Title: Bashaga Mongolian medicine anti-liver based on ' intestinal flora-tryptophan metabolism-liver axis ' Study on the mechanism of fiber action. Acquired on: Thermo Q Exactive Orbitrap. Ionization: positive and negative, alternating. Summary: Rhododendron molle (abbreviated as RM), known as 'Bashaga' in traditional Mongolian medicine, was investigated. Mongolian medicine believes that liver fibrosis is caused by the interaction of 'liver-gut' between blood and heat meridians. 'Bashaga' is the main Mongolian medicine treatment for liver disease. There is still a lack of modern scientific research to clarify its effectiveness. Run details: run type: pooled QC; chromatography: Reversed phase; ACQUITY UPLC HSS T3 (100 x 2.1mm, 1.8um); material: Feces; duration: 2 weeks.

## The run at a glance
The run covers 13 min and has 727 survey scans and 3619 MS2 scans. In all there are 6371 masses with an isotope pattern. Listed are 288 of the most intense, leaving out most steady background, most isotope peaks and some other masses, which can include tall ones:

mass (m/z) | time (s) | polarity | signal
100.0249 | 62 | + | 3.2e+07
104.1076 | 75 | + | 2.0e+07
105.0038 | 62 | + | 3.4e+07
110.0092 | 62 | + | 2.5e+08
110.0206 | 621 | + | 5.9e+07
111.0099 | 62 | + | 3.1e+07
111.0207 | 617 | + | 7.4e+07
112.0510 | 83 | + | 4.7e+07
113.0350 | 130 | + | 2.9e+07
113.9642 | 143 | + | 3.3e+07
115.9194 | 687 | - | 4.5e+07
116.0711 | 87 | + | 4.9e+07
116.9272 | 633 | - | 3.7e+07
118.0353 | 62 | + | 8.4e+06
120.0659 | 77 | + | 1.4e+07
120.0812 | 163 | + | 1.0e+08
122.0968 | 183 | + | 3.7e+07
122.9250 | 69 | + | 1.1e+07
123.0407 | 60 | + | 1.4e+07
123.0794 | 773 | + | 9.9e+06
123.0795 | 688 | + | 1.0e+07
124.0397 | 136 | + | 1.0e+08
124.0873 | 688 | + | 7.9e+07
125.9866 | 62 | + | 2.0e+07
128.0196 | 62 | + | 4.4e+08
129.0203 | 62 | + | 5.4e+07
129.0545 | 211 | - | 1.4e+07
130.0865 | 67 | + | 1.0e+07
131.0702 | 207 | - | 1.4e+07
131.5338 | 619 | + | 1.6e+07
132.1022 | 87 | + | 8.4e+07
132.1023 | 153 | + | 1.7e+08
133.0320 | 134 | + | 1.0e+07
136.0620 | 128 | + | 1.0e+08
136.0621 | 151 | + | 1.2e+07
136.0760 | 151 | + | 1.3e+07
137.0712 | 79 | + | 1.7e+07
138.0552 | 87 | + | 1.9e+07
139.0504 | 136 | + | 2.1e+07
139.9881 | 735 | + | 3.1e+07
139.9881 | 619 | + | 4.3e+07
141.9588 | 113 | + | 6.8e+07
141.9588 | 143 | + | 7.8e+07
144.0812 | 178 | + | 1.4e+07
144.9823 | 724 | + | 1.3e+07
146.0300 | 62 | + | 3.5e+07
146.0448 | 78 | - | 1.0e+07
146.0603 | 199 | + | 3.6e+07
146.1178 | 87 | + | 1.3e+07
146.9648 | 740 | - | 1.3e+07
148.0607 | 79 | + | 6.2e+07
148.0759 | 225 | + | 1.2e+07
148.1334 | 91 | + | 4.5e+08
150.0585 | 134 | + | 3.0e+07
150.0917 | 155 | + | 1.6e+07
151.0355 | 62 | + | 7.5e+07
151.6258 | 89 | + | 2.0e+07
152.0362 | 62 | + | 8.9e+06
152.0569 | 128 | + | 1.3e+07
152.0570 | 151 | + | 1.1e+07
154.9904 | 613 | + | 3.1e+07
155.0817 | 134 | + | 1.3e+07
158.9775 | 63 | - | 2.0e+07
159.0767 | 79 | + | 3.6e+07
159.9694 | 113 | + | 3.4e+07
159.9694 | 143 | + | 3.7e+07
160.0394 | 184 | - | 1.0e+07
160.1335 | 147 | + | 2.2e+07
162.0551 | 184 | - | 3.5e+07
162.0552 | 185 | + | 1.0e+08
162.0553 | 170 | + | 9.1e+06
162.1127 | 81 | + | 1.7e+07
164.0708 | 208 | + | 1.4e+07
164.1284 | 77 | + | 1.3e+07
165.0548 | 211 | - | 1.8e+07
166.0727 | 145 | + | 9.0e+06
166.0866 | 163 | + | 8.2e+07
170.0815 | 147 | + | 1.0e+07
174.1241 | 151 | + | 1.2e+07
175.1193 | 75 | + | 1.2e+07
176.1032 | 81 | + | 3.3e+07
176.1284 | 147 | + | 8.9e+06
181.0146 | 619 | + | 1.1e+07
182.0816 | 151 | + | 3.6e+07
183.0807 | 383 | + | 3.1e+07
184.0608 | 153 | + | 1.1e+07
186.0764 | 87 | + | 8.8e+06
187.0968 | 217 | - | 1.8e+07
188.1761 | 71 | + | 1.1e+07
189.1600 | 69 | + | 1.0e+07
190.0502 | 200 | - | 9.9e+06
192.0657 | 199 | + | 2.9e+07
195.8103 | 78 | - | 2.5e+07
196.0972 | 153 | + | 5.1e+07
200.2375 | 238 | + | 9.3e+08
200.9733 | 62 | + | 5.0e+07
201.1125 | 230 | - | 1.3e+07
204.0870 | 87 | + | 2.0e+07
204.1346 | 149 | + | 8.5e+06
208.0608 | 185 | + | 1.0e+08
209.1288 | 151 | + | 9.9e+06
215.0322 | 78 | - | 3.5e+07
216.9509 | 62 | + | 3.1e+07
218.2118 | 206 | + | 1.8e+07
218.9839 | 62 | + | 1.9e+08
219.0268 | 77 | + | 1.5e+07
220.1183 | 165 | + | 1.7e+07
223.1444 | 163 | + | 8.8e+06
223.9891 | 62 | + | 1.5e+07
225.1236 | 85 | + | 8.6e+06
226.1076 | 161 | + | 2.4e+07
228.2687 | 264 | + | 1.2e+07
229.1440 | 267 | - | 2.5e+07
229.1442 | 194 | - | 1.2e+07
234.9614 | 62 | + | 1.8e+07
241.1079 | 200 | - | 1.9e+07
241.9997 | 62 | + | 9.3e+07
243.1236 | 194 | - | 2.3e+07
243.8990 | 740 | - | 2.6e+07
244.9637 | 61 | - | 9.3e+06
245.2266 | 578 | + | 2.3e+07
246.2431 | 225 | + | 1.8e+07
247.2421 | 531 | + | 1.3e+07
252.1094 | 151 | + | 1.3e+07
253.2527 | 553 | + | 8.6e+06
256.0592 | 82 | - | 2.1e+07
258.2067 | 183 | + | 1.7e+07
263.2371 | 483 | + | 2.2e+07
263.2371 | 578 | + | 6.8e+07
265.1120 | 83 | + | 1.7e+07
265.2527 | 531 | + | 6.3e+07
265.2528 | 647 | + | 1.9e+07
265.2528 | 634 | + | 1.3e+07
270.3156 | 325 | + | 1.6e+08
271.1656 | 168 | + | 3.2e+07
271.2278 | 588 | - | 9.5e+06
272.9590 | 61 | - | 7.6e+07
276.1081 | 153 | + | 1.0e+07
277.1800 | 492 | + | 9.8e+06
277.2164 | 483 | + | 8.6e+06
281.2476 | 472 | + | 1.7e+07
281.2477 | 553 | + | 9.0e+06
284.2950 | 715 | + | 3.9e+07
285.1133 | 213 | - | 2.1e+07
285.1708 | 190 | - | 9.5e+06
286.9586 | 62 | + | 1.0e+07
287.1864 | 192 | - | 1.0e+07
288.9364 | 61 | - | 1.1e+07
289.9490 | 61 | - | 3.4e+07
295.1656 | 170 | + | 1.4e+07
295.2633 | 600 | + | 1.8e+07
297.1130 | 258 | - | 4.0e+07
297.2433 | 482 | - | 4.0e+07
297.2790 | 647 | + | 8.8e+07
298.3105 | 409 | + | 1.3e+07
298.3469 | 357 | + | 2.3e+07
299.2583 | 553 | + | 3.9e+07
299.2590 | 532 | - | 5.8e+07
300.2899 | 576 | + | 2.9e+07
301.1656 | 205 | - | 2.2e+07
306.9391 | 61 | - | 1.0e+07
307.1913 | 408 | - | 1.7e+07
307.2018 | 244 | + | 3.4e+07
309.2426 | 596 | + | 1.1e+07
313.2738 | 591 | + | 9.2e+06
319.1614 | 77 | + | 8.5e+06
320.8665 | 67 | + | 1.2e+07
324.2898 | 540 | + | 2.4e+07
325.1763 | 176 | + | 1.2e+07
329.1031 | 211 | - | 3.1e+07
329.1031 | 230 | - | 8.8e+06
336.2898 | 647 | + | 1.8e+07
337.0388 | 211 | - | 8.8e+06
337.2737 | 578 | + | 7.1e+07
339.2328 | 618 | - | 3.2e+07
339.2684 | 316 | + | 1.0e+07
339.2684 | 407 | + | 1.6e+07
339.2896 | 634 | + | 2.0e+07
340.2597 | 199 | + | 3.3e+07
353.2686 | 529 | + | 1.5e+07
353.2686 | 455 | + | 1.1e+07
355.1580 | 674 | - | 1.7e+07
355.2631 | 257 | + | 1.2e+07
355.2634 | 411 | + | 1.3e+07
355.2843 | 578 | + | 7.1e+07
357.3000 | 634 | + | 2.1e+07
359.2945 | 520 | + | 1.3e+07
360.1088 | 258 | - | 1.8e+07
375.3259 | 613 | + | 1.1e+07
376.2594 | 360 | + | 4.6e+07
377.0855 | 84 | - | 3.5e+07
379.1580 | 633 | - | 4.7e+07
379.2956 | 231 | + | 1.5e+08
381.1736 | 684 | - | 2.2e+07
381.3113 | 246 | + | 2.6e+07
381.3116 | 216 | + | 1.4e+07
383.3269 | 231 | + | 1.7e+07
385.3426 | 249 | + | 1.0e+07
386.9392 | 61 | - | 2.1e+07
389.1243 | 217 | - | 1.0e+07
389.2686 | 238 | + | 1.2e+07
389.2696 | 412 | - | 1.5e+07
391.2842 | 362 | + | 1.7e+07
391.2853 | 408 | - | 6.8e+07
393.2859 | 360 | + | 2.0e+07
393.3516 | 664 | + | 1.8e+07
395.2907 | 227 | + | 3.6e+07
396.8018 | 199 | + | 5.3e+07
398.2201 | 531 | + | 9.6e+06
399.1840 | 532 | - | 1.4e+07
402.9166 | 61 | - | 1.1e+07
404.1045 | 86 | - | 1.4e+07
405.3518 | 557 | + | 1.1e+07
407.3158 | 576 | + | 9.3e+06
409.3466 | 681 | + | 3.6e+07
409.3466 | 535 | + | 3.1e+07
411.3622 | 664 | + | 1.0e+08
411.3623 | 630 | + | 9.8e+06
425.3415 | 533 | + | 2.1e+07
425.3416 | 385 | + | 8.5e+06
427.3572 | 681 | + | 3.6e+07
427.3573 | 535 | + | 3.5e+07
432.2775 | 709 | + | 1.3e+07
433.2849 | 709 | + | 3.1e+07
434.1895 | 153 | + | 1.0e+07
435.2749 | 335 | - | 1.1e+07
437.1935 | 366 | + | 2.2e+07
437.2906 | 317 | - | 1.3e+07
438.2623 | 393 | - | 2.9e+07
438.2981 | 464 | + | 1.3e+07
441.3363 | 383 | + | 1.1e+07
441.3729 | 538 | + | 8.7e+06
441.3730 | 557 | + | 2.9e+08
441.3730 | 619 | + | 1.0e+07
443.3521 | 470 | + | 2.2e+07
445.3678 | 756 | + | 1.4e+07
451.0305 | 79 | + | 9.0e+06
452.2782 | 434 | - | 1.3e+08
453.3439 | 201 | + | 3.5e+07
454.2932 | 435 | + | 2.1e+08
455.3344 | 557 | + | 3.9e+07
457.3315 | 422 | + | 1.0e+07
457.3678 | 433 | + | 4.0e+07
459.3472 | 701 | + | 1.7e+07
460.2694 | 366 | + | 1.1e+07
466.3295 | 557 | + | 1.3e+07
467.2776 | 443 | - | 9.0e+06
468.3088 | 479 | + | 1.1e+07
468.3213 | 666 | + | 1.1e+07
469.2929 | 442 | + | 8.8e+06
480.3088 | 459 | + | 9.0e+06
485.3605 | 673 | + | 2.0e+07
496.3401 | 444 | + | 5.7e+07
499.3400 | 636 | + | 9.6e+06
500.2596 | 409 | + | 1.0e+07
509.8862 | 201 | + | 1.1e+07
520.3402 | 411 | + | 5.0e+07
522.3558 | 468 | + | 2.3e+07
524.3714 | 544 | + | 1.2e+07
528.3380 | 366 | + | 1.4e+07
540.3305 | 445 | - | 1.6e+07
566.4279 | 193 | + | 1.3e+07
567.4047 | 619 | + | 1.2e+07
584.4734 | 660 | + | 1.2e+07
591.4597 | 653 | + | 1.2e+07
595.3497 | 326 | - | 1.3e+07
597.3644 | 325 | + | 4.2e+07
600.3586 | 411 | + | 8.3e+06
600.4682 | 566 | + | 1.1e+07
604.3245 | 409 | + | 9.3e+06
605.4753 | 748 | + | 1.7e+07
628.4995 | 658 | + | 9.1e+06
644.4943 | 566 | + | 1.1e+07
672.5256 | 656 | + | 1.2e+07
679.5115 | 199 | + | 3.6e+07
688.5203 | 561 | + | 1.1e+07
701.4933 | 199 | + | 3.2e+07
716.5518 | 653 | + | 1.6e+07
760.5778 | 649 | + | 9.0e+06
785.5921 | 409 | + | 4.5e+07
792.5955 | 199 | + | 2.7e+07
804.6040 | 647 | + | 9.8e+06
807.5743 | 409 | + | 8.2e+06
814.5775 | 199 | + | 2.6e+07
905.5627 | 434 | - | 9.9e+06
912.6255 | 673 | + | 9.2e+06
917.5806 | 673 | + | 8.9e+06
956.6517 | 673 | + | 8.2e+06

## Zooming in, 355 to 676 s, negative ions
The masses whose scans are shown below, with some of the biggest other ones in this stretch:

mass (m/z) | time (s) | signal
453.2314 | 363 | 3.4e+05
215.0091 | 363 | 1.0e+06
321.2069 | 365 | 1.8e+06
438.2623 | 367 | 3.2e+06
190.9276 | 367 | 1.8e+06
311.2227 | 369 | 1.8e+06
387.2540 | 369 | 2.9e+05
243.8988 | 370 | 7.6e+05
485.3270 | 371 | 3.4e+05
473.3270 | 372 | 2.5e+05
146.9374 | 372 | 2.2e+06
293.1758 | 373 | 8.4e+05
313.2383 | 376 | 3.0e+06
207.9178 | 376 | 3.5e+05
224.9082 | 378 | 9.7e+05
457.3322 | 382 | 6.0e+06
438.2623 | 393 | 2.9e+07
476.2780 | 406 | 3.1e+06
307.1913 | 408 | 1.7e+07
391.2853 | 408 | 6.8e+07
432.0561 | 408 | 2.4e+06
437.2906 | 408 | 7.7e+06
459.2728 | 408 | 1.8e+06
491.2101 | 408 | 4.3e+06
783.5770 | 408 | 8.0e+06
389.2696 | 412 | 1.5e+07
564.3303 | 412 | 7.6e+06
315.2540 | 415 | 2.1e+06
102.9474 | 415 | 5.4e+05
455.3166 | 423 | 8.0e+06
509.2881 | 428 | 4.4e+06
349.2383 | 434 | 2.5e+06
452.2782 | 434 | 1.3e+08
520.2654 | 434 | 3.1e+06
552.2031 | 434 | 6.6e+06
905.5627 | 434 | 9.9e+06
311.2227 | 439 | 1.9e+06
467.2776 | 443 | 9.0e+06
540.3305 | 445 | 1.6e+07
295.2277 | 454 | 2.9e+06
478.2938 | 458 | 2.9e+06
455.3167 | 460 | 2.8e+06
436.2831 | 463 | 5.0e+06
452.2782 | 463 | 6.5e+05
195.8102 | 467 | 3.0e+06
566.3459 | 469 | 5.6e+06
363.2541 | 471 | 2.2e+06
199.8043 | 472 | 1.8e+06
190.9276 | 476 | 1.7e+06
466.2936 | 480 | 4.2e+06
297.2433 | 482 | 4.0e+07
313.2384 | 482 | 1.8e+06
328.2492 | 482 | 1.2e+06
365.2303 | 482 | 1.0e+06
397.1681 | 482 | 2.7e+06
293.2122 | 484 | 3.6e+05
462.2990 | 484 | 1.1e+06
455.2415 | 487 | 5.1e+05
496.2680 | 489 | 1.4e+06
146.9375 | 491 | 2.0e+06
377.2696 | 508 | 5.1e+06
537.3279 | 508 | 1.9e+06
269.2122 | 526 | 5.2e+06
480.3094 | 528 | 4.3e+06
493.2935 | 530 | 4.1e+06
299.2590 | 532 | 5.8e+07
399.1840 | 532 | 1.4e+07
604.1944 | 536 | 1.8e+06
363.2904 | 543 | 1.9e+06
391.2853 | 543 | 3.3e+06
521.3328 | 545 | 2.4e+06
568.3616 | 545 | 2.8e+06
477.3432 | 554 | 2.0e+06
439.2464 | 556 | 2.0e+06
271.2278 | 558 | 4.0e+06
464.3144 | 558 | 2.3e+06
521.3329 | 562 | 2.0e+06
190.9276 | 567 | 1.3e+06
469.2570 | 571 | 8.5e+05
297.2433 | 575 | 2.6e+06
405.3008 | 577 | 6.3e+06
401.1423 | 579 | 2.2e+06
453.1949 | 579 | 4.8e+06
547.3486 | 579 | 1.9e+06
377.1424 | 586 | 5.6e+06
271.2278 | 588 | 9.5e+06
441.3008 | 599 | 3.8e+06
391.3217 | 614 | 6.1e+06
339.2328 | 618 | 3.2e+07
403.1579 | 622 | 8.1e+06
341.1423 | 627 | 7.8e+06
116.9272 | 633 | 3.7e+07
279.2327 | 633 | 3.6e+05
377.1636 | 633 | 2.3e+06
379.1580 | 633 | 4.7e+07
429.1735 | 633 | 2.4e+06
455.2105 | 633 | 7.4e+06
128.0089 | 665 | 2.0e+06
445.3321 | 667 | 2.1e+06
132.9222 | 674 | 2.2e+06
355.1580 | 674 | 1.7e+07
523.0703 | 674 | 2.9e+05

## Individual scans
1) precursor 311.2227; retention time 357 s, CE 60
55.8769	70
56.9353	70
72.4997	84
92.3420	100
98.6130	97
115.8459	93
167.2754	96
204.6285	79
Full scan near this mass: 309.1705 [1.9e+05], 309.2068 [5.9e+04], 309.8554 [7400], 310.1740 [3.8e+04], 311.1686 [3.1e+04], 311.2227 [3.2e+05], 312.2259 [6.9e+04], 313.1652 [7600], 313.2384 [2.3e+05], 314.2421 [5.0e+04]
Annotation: Ion formula probably C18H31O4-. This scan alone may not settle the call. Some main peaks are unassigned, so the spectrum may be mixed.

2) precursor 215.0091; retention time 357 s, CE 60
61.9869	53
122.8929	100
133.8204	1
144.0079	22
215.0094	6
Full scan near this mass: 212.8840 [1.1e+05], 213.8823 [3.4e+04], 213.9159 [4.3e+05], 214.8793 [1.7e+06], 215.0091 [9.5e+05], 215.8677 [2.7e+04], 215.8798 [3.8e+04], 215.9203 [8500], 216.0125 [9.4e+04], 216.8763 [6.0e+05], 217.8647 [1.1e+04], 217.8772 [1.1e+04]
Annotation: Reads as inorganic or metal-containing ion. The spectrum may be mixed.

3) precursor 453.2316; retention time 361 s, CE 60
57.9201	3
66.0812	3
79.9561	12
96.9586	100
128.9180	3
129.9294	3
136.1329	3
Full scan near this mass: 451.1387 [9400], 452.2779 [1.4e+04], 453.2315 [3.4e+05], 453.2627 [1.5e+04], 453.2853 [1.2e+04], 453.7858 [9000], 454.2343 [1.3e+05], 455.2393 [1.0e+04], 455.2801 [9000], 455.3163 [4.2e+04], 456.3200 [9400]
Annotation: Ion formula probably C24H37O6S-. This scan alone may not settle the call.

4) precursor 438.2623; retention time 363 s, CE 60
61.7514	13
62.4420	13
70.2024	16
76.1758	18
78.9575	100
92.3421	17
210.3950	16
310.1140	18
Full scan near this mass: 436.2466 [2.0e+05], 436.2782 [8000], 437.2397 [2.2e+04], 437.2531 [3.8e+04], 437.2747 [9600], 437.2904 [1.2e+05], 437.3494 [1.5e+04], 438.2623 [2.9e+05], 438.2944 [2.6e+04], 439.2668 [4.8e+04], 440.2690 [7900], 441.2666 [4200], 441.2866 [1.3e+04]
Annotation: Ion formula probably C20H41NO7P-. This scan alone may not settle the call. Some main peaks are unassigned, so the spectrum may be mixed.

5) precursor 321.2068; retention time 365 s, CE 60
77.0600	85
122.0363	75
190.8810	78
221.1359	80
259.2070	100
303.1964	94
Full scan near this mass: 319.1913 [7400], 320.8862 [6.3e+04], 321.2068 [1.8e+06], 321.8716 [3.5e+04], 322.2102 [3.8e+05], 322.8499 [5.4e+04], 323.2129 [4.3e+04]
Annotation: Ion formula probably C19H29O4-.

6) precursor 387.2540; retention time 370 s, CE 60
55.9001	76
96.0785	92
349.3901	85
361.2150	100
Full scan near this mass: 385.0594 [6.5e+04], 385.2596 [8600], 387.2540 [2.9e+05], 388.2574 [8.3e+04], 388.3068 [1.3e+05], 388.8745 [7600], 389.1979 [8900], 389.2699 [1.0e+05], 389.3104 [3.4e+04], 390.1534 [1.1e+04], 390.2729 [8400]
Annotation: Ion formula probably C24H35O4-. Some main peaks are unassigned, so the spectrum may be mixed.

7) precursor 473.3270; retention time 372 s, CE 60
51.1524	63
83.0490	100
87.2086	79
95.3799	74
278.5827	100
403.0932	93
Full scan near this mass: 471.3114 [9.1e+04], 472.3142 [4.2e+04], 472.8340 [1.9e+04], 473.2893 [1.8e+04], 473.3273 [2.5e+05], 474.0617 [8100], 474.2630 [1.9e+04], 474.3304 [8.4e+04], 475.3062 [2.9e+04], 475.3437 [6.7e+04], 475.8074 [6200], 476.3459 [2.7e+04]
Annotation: Ion formula probably C29H45O5-. This scan alone may not settle the call. Some main peaks are unassigned, so the spectrum may be mixed.

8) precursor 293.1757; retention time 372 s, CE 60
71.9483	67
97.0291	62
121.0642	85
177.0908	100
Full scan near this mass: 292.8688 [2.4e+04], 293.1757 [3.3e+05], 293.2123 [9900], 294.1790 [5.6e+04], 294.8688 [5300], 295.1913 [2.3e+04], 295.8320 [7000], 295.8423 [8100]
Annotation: Ion formula probably C17H25O4-.

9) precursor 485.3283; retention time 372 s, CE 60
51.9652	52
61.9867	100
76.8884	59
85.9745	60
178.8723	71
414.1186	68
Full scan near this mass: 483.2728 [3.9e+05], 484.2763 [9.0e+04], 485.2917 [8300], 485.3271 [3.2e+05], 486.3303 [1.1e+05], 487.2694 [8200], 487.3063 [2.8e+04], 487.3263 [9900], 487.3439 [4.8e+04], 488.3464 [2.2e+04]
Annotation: Ion formula probably C30H45O5-. This scan alone may not settle the call. Some main peaks are unassigned, so the spectrum may be mixed.

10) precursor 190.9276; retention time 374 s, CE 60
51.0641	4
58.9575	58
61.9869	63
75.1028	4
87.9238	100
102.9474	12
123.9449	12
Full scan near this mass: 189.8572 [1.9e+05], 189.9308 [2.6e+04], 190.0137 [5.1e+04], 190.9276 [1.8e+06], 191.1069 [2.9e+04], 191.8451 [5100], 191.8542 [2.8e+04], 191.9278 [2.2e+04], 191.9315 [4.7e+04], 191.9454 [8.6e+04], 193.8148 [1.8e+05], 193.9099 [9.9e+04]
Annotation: Reads as inorganic or metal-containing ion.

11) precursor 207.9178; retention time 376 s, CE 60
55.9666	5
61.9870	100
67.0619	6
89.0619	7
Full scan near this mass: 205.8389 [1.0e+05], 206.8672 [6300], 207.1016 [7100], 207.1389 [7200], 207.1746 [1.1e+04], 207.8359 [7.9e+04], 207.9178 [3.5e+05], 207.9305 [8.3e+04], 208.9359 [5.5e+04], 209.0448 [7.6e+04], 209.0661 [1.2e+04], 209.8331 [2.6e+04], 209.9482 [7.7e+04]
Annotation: Reads as inorganic or metal-containing ion. This scan alone may not settle the call.

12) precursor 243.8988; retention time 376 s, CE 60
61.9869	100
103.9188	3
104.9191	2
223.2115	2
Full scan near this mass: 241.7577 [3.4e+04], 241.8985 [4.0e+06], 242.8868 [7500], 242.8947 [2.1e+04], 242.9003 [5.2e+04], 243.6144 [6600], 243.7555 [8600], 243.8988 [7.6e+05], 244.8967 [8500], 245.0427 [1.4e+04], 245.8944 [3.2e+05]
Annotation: Reads as inorganic or metal-containing ion.

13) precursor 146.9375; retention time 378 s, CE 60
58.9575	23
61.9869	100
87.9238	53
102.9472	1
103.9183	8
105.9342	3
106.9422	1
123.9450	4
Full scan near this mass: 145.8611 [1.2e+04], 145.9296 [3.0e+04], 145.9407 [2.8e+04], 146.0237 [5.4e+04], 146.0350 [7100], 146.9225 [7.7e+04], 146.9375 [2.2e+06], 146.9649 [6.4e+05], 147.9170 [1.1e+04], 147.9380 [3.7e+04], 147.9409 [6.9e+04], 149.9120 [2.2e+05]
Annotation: Reads as inorganic or metal-containing ion.

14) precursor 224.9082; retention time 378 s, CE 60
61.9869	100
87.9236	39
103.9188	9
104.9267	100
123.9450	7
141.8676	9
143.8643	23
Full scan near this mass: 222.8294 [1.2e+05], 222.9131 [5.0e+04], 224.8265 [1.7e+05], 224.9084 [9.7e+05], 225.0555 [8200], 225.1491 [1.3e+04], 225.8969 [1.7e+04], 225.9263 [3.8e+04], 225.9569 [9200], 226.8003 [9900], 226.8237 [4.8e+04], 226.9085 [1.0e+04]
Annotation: Reads as inorganic or metal-containing ion. This scan alone may not settle the call.

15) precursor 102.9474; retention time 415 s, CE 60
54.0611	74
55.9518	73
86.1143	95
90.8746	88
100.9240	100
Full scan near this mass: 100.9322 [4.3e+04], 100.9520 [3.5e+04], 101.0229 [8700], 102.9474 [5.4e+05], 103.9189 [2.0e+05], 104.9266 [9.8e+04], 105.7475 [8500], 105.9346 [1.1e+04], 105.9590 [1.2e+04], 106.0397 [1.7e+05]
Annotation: Reads as inorganic or metal-containing ion.

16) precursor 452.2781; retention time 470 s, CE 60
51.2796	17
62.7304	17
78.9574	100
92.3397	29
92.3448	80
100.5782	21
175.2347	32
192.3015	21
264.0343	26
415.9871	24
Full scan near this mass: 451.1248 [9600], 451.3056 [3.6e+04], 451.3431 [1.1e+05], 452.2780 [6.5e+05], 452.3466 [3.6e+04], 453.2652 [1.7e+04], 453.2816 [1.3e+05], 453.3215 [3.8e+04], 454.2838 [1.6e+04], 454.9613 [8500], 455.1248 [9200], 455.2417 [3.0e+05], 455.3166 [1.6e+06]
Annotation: Ion formula probably C21H43NO7P-. Some main peaks are unassigned, so the spectrum may be mixed.

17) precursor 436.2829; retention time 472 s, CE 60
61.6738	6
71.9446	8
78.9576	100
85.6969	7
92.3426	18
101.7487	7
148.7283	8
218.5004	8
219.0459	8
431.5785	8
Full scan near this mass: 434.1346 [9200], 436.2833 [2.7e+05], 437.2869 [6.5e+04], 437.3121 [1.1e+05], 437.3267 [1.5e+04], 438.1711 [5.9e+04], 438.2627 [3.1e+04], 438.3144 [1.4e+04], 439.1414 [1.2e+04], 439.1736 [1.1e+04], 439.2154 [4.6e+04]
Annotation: Ion formula probably C21H43NO6P-.

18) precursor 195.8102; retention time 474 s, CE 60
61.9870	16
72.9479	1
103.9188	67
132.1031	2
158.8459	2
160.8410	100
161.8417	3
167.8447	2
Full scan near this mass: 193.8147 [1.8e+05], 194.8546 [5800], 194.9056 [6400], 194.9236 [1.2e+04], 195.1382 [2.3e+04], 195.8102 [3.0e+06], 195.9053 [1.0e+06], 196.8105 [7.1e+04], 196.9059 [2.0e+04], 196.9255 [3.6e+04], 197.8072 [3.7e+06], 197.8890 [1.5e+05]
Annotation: Reads as inorganic or metal-containing ion.

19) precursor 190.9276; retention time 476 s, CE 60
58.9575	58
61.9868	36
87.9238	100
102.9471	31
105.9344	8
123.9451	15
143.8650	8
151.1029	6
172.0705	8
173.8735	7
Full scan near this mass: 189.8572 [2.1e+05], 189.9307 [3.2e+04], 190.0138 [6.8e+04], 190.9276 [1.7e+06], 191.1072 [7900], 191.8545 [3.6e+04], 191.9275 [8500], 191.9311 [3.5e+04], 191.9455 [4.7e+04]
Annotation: Reads as inorganic or metal-containing ion.

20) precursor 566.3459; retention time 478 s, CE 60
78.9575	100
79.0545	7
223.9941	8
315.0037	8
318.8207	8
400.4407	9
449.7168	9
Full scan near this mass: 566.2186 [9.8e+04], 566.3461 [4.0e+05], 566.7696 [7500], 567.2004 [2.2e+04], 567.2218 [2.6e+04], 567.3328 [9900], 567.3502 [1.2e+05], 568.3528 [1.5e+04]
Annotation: Ion formula probably C27H53NO9P-. This scan alone may not settle the call. Some main peaks are unassigned, so the spectrum may be mixed.

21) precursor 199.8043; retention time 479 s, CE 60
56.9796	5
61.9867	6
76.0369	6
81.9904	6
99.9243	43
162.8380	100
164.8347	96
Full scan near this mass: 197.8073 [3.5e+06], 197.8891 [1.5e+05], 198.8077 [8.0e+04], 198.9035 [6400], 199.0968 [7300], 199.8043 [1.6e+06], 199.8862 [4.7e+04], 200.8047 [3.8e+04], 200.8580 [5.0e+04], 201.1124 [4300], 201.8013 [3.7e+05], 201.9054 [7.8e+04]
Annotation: Reads as inorganic or metal-containing ion. This scan alone may not settle the call.

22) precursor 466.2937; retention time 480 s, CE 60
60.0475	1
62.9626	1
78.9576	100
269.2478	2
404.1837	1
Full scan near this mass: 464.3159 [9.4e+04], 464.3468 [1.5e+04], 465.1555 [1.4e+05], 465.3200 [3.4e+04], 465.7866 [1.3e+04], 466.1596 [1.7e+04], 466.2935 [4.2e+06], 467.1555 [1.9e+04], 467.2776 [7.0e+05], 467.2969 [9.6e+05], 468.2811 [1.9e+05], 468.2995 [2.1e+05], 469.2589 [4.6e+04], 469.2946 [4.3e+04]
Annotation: Ion formula probably C22H45NO7P-. This scan alone may not settle the call.

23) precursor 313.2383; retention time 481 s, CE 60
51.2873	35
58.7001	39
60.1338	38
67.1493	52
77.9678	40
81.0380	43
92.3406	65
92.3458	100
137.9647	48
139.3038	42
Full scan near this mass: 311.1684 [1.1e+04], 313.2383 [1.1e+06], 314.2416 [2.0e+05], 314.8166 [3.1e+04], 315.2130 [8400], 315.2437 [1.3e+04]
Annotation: Ion formula probably C18H33O4-. Some main peaks are unassigned, so the spectrum may be mixed.

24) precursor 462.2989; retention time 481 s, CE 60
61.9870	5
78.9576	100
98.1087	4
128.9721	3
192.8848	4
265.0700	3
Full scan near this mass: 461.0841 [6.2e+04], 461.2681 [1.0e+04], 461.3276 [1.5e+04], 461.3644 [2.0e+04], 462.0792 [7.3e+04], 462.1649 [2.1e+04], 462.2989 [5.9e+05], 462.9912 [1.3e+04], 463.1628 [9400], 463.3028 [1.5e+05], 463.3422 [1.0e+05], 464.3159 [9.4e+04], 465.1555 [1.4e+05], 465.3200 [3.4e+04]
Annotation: Ion formula probably C23H45NO6P-.

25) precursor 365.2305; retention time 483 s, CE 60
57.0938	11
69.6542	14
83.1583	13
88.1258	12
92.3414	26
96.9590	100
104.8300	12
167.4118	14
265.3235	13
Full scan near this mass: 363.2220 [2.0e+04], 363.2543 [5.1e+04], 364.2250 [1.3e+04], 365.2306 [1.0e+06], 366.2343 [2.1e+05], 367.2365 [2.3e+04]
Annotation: Ion formula probably C19H34NaO5-. This ion alone may not settle the call. Some main peaks are unassigned, so the spectrum may be mixed.

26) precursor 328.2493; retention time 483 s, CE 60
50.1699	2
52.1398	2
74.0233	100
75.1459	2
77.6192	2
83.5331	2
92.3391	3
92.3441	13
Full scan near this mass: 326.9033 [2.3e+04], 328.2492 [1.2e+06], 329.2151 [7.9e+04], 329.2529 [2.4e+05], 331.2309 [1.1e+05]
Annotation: Ion formula probably C18H34NO4-. This scan alone may not settle the call.

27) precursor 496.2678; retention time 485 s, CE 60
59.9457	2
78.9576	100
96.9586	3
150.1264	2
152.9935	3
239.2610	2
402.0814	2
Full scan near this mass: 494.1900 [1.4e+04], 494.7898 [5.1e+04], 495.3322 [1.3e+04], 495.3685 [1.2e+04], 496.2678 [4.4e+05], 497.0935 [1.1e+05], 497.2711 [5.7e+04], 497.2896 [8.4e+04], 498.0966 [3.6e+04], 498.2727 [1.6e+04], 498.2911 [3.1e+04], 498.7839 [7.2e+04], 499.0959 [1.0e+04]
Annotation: Ion formula probably C22H43NO9P-. This scan alone may not settle the call.

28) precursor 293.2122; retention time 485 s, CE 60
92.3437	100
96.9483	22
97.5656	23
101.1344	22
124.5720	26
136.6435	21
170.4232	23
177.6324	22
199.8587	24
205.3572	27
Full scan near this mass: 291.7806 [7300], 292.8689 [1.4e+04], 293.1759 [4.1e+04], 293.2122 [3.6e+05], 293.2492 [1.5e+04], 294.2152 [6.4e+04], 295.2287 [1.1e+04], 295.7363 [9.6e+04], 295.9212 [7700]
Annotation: Ion formula probably C18H29O3-. Some main peaks are unassigned, so the spectrum may be mixed.

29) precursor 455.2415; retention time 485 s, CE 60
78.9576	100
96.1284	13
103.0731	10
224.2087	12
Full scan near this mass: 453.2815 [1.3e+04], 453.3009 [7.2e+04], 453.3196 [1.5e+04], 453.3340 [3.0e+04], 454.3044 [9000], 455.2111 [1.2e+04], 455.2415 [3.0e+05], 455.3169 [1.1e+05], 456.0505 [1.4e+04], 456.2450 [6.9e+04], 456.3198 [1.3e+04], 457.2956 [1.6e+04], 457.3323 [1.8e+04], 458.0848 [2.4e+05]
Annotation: Ion formula probably C20H40O9P-.

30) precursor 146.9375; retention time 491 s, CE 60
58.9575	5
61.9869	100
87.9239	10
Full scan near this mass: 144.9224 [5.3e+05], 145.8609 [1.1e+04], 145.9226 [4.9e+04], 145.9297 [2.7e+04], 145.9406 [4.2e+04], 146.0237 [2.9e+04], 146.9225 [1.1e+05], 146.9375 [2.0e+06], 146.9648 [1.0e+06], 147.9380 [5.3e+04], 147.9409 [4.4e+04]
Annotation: Reads as inorganic or metal-containing ion.

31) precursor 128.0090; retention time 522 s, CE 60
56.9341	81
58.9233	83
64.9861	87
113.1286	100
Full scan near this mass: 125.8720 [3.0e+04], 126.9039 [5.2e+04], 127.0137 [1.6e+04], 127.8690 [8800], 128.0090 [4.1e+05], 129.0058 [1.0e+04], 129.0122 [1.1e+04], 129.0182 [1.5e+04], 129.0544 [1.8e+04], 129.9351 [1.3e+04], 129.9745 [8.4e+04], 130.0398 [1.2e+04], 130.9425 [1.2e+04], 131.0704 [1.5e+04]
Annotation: Reads as inorganic or metal-containing ion.

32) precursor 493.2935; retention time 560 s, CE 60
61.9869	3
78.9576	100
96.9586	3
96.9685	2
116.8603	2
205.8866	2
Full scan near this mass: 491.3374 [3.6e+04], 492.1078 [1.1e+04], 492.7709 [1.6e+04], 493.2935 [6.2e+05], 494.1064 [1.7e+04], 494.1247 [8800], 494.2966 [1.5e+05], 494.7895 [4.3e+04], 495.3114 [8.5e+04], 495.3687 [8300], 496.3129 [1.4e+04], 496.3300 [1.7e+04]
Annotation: Ion formula probably C24H46O8P-. Some main peaks are unassigned, so the spectrum may be mixed.

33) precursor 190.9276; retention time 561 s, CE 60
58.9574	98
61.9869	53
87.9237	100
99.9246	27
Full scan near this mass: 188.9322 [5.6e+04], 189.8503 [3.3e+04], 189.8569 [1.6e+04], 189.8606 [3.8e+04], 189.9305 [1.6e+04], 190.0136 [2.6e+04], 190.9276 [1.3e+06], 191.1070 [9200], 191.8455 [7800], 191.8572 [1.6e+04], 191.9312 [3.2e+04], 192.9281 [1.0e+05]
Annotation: Reads as inorganic or metal-containing ion.

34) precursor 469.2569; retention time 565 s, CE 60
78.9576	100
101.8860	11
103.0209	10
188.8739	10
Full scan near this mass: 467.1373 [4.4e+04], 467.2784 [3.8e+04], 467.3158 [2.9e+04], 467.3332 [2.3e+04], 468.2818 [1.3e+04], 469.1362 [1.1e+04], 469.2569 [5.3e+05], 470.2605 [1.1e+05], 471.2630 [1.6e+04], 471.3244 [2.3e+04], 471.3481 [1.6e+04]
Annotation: Ion formula probably C21H42O9P-.

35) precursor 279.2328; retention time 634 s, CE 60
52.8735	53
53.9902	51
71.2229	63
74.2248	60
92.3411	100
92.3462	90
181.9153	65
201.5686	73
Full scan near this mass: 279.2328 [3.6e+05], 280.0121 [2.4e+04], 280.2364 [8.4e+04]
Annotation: Ion formula probably C18H31O2-. This ion alone may not settle the call. Some main peaks are unassigned, so the spectrum may be mixed.

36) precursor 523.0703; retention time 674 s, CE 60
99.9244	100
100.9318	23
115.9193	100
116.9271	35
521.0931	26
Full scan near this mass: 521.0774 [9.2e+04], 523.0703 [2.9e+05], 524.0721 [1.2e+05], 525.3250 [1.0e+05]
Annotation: Reads as inorganic or metal-containing ion.

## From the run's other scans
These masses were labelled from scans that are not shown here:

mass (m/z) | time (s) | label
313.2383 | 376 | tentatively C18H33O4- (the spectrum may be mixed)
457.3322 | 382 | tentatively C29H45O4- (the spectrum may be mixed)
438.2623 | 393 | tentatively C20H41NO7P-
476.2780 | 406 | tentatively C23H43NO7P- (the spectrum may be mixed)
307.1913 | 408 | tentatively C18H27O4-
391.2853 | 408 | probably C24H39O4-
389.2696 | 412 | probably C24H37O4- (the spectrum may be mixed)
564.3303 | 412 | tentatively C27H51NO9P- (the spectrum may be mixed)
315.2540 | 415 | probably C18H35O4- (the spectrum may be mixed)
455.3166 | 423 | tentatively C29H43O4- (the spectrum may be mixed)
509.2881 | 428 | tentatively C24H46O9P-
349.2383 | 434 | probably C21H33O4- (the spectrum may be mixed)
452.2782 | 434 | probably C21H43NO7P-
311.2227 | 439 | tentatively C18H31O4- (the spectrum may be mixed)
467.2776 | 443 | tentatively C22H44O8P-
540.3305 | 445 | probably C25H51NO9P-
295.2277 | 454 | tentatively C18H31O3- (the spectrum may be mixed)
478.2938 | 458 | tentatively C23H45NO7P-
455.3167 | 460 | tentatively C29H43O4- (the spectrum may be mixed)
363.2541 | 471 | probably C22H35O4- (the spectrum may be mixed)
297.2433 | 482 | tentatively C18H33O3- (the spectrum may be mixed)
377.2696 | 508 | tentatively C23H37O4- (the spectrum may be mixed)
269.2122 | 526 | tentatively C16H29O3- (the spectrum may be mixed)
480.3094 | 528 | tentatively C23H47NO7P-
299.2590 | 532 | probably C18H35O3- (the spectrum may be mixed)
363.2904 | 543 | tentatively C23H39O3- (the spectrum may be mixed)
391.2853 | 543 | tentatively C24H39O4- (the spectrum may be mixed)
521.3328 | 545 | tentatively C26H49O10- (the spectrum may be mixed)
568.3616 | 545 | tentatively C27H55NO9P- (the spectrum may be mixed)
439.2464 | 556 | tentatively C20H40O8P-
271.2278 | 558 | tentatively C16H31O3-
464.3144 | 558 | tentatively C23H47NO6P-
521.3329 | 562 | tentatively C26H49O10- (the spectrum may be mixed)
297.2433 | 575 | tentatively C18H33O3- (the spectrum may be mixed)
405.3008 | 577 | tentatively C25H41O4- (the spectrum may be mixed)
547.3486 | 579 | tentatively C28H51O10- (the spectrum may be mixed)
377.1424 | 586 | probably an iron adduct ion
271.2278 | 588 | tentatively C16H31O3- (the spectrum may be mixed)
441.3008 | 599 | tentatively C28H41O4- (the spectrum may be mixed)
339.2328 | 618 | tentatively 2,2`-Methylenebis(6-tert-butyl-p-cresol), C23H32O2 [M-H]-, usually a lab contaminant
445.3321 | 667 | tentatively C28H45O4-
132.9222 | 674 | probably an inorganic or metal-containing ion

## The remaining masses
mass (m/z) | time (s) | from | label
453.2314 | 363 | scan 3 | tentatively C24H37O6S-
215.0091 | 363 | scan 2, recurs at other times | probably an inorganic or metal-containing ion (perhaps background, or a peak's tail)
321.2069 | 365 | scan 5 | tentatively C19H29O4-
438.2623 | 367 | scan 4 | tentatively C20H41NO7P- (the spectrum may be mixed)
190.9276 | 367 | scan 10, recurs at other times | probably an inorganic or metal-containing ion (perhaps background, or a peak's tail)
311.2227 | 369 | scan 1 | tentatively C18H31O4- (the spectrum may be mixed)
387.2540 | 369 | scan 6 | tentatively C24H35O4- (the spectrum may be mixed)
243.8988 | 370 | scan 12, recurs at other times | probably an inorganic or metal-containing ion (perhaps background, or a peak's tail)
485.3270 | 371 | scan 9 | tentatively C30H45O5- (the spectrum may be mixed)
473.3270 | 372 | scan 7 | tentatively C29H45O5- (the spectrum may be mixed)
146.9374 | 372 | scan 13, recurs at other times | probably an inorganic or metal-containing ion (perhaps background, or a peak's tail)
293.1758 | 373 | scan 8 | tentatively C17H25O4-
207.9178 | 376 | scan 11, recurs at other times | probably an inorganic or metal-containing ion (perhaps background, or a peak's tail)
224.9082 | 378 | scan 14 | probably an inorganic or metal-containing ion
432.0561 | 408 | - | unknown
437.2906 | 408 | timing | probably [M+HCOO]- of the molecule that gives 391.2853 (C24H40O4)
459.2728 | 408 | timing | probably [M-H+HCOONa]- of the molecule that gives 391.2853 (C24H40O4)
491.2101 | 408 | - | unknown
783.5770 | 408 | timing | probably [2M-H]- of the molecule that gives 391.2853 (C24H40O4)
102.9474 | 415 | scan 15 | probably an inorganic or metal-containing ion
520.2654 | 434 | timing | probably [M-H+HCOONa]- of the molecule that gives 452.2782 (C21H44NO7P)
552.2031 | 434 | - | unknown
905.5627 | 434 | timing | probably [2M-H]- of the molecule that gives 452.2782 (C21H44NO7P)
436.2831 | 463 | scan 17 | tentatively C21H43NO6P-
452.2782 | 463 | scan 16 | tentatively C21H43NO7P- (the spectrum may be mixed)
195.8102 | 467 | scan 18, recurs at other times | probably an inorganic or metal-containing ion (perhaps background, or a peak's tail)
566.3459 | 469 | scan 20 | tentatively C27H53NO9P- (the spectrum may be mixed)
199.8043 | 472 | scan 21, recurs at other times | probably an inorganic or metal-containing ion (perhaps background, or a peak's tail)
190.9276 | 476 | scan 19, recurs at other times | probably an inorganic or metal-containing ion (perhaps background, or a peak's tail)
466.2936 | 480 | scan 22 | tentatively C22H45NO7P-
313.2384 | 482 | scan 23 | tentatively C18H33O4- (the spectrum may be mixed)
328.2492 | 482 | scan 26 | tentatively C18H34NO4-
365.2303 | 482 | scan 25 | tentatively C19H34NaO5- (the spectrum may be mixed)
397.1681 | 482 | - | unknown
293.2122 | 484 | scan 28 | tentatively C18H29O3- (the spectrum may be mixed)
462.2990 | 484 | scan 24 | tentatively C23H45NO6P-
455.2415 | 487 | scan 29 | tentatively C20H40O9P-
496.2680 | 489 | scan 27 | tentatively C22H43NO9P-
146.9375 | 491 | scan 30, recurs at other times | probably an inorganic or metal-containing ion (perhaps background, or a peak's tail)
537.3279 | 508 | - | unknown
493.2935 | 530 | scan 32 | tentatively C24H46O8P- (the spectrum may be mixed)
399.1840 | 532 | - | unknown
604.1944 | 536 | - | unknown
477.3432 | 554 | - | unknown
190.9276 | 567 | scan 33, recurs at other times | probably an inorganic or metal-containing ion (perhaps background, or a peak's tail)
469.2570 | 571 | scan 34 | tentatively C21H42O9P-
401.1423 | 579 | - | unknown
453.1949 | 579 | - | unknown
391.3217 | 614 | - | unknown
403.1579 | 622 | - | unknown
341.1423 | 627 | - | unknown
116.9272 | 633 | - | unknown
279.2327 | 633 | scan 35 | tentatively C18H31O2- (the spectrum may be mixed)
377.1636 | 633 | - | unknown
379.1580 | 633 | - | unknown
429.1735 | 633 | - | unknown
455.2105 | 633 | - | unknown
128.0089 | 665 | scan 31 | probably an inorganic or metal-containing ion
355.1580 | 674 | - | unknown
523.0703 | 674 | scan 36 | probably an inorganic or metal-containing ion

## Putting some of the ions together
- At 408 s, 4 masses probably come from one molecule, C24H40O4: 391.2853 [M-H]-, 437.2906 [M+HCOO]-, 459.2728 [M-H+HCOONa]- and 783.5770 [2M-H]-.
- At 434 s, 3 masses probably come from one molecule, C21H44NO7P: 452.2782 [M-H]-, 520.2654 [M-H+HCOONa]- and 905.5627 [2M-H]-.